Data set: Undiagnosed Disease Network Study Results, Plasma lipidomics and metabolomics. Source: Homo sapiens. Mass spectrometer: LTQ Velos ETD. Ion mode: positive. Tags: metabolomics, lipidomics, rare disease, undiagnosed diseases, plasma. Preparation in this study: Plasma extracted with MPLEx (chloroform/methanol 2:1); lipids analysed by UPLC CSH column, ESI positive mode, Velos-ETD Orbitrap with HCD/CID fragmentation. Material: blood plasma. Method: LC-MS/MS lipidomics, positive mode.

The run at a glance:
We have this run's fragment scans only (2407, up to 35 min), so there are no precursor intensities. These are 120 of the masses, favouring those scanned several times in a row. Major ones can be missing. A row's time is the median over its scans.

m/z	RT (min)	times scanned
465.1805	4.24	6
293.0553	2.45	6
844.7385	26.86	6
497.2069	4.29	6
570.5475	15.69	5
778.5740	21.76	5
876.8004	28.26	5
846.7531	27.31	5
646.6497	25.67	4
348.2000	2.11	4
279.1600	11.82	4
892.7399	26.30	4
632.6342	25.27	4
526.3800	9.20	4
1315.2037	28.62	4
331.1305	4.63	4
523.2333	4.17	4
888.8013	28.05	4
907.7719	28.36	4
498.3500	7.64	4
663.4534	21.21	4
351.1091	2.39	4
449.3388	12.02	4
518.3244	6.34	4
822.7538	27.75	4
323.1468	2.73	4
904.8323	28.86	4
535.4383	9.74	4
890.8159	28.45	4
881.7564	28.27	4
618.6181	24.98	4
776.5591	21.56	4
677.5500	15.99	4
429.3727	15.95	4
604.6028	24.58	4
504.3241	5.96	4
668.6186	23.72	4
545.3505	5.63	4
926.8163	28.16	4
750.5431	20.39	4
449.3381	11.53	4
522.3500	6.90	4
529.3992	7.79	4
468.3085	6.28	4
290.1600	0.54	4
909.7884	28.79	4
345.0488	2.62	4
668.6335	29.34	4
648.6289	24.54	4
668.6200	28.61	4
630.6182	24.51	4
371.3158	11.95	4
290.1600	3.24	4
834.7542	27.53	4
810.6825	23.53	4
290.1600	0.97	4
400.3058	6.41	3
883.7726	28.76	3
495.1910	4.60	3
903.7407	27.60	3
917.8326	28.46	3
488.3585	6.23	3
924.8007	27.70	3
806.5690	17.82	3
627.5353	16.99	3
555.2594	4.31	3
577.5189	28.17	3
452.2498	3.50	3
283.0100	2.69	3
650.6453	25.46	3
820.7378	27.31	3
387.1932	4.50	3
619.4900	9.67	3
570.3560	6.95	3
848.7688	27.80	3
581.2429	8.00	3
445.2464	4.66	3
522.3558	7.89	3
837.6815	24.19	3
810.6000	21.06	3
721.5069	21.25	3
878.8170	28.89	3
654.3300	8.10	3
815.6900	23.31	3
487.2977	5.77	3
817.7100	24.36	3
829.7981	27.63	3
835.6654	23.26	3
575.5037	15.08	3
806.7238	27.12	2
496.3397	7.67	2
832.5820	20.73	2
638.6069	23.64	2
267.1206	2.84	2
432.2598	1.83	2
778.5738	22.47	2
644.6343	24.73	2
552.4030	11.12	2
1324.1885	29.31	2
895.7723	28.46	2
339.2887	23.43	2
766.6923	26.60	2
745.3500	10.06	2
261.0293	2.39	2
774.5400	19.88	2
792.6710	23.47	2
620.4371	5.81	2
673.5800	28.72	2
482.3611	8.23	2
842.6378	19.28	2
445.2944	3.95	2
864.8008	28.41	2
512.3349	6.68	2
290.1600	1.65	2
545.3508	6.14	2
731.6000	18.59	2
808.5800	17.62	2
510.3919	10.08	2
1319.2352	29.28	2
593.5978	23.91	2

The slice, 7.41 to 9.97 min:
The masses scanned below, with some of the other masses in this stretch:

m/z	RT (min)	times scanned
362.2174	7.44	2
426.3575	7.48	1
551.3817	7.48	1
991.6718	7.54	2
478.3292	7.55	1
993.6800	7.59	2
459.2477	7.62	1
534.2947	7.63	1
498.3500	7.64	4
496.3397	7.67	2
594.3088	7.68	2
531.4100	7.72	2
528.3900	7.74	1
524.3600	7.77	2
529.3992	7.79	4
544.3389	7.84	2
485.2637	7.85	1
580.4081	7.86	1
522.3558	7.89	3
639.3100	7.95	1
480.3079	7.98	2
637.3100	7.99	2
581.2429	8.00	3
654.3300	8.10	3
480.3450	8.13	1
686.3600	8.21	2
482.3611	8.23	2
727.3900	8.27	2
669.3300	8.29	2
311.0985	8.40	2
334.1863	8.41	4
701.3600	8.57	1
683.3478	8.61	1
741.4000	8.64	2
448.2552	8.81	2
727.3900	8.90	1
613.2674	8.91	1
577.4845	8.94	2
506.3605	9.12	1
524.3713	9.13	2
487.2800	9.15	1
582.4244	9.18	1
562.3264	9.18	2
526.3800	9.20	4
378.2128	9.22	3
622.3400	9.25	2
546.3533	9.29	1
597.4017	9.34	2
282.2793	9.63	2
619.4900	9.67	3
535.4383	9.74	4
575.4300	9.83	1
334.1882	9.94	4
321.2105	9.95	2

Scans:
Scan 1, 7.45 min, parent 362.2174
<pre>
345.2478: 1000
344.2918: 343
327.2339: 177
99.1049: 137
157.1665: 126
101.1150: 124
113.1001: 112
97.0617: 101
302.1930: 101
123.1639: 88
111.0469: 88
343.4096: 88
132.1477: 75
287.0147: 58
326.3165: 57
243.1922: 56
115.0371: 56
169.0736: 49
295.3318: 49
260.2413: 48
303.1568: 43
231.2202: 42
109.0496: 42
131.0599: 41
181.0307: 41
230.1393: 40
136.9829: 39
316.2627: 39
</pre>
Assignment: Ion formula C17H32NO7+; adduct and structure open. This scan alone may not settle the call.

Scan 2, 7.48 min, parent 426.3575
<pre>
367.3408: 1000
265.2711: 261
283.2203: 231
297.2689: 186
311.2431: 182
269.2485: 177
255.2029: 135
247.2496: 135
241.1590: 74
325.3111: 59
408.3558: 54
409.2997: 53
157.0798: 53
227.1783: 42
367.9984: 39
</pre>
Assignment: Best ion formula, uncertain: C25H48NO4+. This scan alone may not settle the call.

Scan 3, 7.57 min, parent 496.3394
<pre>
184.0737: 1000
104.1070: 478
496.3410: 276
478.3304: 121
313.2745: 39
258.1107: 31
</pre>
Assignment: LPC 16:0, C24H50NO7P, [M+H]+; lysophosphatidylcholine by its class-specific fragments.
Annotated peaks: 104.1070 C5H14NO+; 184.0737 C5H15NO4P+; 478.3304 C24H49NO6P+ (H2O lost); 496.3410 C24H51NO7P+ (precursor)

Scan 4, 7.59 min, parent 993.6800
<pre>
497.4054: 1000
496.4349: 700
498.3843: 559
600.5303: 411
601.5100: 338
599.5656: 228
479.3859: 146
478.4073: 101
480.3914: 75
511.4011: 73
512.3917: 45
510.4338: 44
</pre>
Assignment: Best ion formula, uncertain: C48H101N2O14P2+. What was isolated is the M+2 isotope of that ion.

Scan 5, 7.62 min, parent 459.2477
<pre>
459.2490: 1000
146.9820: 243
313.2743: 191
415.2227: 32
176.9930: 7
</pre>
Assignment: Tentatively C=COP(=O)(O)OCC(O)COC(=O)CCCCCCCCCCCCCCC or a related isomer (C21H41O7P, [M+Na]+). Class: Glycerophospholipids.
Possible structures for C21H41O7P [M+Na]+ (probability): C=COP(=O)(O)OCC(O)COC(=O)CCCCCCCCCCCCCCC 0.25; CCCCCCCCCCCCCCCC(=O)OCC(O)COP1(=O)OCCO1 (in silico) 0.10; other 0.65
Annotated peaks: 146.9820 C2H5NaO4P+; 313.2743 C19H37O3+ (C2H4NaO4P lost); 459.2490 C21H41NaO7P+ (precursor)

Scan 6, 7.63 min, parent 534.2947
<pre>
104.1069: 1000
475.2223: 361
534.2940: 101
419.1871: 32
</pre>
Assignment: Appears at about the same time as scan 3, and together they fit one molecule, C24H50NO7P, as [M+H]+ there and [M+K]+ here. A weak lead: LPC 16:0, C24H50NO7P, [M+K]+.
Annotated peaks: 104.1069 C5H14NO+; 475.2223 C21H41KO7P+ (C3H9N lost); 534.2940 C24H50KNO7P+ (precursor)

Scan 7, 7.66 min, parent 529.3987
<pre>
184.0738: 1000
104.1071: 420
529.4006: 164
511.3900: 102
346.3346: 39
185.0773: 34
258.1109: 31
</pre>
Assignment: Mass differences fit H2O to 511.3900. Low-mass fragments fit 104.1071 C5H14NO+. Commonly read as 104.1071 (choline), though other structures fit. Ranked ion formulas (unconfirmed): C25H58N2O7P+, score 0.46.

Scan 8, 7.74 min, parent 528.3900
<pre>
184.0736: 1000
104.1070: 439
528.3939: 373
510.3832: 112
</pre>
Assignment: Low-mass fragments fit 104.1070 C5H14NO+. Commonly read as 104.1070 (choline), though other structures fit.

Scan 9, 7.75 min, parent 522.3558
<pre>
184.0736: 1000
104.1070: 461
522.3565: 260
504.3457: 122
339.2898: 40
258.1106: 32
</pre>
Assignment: [M+H]+ of LPC 18:1, C26H52NO7P (rule-based lipid annotation).
Annotated peaks: 104.1070 C5H14NO+; 184.0736 C5H15NO4P+; 339.2898 C21H39O3+ (C5H14NO4P lost); 504.3457 C26H51NO6P+ (H2O lost); 522.3565 C26H53NO7P+ (precursor)

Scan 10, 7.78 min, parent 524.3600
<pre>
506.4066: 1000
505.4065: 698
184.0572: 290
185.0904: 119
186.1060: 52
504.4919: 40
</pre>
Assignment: Best ion formula, uncertain: C26H53NO7P+. What was isolated is the M+2 isotope of that ion.

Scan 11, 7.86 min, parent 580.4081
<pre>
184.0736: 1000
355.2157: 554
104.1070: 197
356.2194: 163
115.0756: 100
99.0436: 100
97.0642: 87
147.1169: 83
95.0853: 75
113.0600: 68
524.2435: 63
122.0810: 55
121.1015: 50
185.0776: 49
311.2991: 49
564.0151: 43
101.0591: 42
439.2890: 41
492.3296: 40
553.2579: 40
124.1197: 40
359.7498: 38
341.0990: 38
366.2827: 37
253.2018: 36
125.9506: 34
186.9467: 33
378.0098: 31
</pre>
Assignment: Best ion formula, uncertain: C28H59N3O7P+. This scan alone may not settle the call.
Annotated peaks: 95.0853 C7H11+; 97.0642 C6H9O+; 99.0436 C5H7O2+; 101.0591 C5H9O2+; 104.1070 C5H14NO+; 113.0600 C6H9O2+; 115.0756 C6H11O2+; 121.1015 C9H13+; 122.0810 C4H12NO3+; 147.1169 C11H15+; 184.0736 C5H15NO4P+

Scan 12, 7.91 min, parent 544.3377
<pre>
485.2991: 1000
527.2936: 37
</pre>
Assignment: Comes out with scan 9, and together they fit one molecule, C26H52NO7P, as [M+H]+ there and [M+Na]+ here. That would make the ion C26H52NNaO7P+.
Annotated peaks: 485.2991 C24H47NaO6P+ (C2H5NO lost)

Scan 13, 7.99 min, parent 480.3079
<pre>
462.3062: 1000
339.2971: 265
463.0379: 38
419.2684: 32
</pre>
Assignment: Best ion formula, uncertain: C23H47NO7P+. This scan alone may not settle the call. Much of the strong signal is not assigned to this ion.

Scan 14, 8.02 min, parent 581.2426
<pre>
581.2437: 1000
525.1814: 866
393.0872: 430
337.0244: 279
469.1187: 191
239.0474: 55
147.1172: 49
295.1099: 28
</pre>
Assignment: Mass differences fit C4H8 to 525.1814. Low-mass fragments fit 147.1172 C11H15+. Ranked ion formulas (unconfirmed): C29H43O8P2+, score 0.19.

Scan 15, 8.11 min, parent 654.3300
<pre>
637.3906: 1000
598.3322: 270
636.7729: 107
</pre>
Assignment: Best ion formula, uncertain: C33H54NO8P2+. This scan alone may not settle the call. Much of the strong signal is not assigned to this ion.

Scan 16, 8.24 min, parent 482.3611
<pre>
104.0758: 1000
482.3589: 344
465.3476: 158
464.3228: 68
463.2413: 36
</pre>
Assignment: Ion formula C24H53NO6P+; adduct and structure open. Class: Glycerophospholipids. This scan alone may not settle the call.

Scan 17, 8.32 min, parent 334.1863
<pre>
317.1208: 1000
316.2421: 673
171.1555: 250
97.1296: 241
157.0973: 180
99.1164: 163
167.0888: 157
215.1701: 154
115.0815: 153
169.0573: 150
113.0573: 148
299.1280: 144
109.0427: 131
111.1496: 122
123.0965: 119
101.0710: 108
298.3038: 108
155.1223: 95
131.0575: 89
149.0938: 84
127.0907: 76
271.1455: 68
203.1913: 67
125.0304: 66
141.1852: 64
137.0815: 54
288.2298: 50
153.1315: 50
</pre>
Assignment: Low-mass fragments fit 157.0973 C7H13N2O2+, 101.0710 C4H9N2O+, 99.1164 C7H15+.

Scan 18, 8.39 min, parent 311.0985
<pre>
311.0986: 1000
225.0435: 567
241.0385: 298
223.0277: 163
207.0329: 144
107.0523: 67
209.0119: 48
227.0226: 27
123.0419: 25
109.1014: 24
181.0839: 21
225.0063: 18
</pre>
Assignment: Reads as siloxane background ion.

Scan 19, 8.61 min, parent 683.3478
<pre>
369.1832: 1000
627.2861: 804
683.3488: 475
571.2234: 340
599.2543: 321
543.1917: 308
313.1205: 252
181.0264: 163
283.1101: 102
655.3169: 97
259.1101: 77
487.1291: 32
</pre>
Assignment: Best ion formula, uncertain: C35H57O9P2+. Another ion of the same compound would help confirm this.
Annotated peaks: 181.0264 C5H10O5P+; 259.1101 C12H20O4P+; 283.1101 C14H20O4P+; 313.1205 C15H22O5P+; 369.1832 C19H30O5P+; 543.1917 C25H37O9P2+ (C10H20 lost); 571.2234 C27H41O9P2+ (C8H16 lost); 599.2543 C29H45O9P2+ (C6H12 lost); 627.2861 C31H49O9P2+ (C4H8 lost); 655.3169 C33H53O9P2+ (C2H4 lost); 683.3488 C35H57O9P2+ (precursor)

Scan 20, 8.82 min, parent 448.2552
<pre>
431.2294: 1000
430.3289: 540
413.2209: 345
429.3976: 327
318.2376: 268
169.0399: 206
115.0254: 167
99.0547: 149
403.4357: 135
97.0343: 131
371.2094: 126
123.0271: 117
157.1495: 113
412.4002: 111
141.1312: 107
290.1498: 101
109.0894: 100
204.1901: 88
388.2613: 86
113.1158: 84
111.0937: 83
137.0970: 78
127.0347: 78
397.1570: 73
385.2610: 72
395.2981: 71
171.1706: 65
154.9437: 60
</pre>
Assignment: Mass differences fit NH3 to 431.2294. Low-mass fragments fit 137.0970 C9H13O+, 99.0547 C4H7N2O+.

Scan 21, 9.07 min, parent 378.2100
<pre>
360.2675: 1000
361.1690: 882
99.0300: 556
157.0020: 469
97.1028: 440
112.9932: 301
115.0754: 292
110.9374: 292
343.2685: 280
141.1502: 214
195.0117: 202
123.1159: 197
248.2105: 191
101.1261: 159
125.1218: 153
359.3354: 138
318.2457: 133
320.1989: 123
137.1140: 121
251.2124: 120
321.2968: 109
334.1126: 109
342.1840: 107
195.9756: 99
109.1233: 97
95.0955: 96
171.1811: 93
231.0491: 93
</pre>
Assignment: Unassigned.

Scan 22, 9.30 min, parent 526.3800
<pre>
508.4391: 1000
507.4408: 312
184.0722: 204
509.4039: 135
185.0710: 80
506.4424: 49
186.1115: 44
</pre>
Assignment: Best ion formula, uncertain: C26H55NO7P+. What was isolated is the M+2 isotope of that ion.

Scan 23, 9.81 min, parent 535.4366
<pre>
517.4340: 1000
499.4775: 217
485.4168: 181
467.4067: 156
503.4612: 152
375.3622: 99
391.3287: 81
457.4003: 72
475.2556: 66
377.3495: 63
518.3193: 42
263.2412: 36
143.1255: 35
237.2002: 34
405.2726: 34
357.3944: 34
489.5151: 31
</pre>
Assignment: Best ion formula, uncertain: C33H59O5+. This scan alone may not settle the call.

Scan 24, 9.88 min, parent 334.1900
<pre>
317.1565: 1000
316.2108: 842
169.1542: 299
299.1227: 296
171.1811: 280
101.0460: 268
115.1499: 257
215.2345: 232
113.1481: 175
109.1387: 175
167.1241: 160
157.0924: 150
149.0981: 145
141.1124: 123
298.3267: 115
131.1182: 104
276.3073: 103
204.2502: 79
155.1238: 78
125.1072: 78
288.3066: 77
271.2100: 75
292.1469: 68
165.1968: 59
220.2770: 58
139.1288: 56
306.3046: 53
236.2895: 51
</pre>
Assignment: Low-mass fragments fit 131.1182 C6H15N2O+, 125.1072 C7H13N2+.

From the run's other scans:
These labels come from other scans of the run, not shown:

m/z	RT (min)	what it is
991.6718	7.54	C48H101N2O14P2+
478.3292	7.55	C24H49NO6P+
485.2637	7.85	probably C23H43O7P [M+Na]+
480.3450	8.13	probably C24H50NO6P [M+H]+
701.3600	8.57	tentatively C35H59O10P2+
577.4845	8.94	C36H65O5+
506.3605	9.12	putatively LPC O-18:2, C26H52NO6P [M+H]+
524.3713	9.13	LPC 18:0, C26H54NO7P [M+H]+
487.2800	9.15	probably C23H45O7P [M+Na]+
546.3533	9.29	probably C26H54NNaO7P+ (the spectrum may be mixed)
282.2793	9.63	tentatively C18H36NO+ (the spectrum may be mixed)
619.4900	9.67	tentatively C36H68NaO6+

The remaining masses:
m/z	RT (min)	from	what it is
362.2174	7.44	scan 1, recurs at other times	probably C17H32NO7+ (perhaps background, or a peak's tail)
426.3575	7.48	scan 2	tentatively C25H48NO4+
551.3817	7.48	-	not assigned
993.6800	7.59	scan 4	perhaps an isotope peak of C48H101N2O14P2+
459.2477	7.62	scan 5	tentatively C=COP(=O)(O)OCC(O)COC(=O)CCCCCCCCCCCCCCC or an isomer, C21H41O7P [M+Na]+
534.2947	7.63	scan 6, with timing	probably [M+K]+ of the molecule that gives 496.3397 (LPC 16:0)
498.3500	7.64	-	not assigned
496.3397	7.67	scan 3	LPC 16:0, C24H50NO7P [M+H]+
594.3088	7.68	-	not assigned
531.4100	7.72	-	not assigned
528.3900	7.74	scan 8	not assigned
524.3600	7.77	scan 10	perhaps an isotope peak of C26H53NO7P+
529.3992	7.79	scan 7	not assigned
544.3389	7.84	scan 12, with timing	probably [M+Na]+ of the molecule that gives 522.3558 (LPC 18:1)
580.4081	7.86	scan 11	tentatively C28H59N3O7P+
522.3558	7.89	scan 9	LPC 18:1, C26H52NO7P [M+H]+
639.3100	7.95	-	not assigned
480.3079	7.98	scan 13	tentatively C23H47NO7P+ (the spectrum may be mixed)
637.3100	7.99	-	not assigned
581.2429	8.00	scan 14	not assigned
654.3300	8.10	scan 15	tentatively C33H54NO8P2+ (the spectrum may be mixed)
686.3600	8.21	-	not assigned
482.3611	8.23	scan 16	probably C24H53NO6P+
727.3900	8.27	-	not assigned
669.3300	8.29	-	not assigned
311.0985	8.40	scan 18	probably a siloxane background ion
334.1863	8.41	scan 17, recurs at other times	not assigned (perhaps background, or a peak's tail)
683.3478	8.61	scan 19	tentatively C35H57O9P2+
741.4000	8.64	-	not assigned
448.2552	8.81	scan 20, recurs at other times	not assigned (perhaps background, or a peak's tail)
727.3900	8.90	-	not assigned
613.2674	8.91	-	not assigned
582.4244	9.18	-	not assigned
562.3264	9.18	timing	probably [M+K]+ of the molecule that gives 524.3713 (LPC 18:0)
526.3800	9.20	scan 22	perhaps an isotope peak of C26H55NO7P+
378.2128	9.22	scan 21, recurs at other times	not assigned (perhaps background, or a peak's tail)
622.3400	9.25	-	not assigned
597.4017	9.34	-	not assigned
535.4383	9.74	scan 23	tentatively C33H59O5+
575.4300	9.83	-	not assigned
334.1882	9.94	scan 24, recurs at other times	not assigned (perhaps background, or a peak's tail)
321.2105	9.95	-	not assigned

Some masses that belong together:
- At 7.67 min, 2 masses probably come from one molecule, LPC 16:0 (C24H50NO7P): 496.3397 [M+H]+ and 534.2947 [M+K]+.
- At 7.89 min, 2 masses probably come from one molecule, LPC 18:1 (C26H52NO7P): 522.3558 [M+H]+ and 544.3389 [M+Na]+.
- At 9.13 min, 2 masses probably come from one molecule, LPC 18:0 (C26H54NO7P): 524.3713 [M+H]+ and 562.3264 [M+K]+.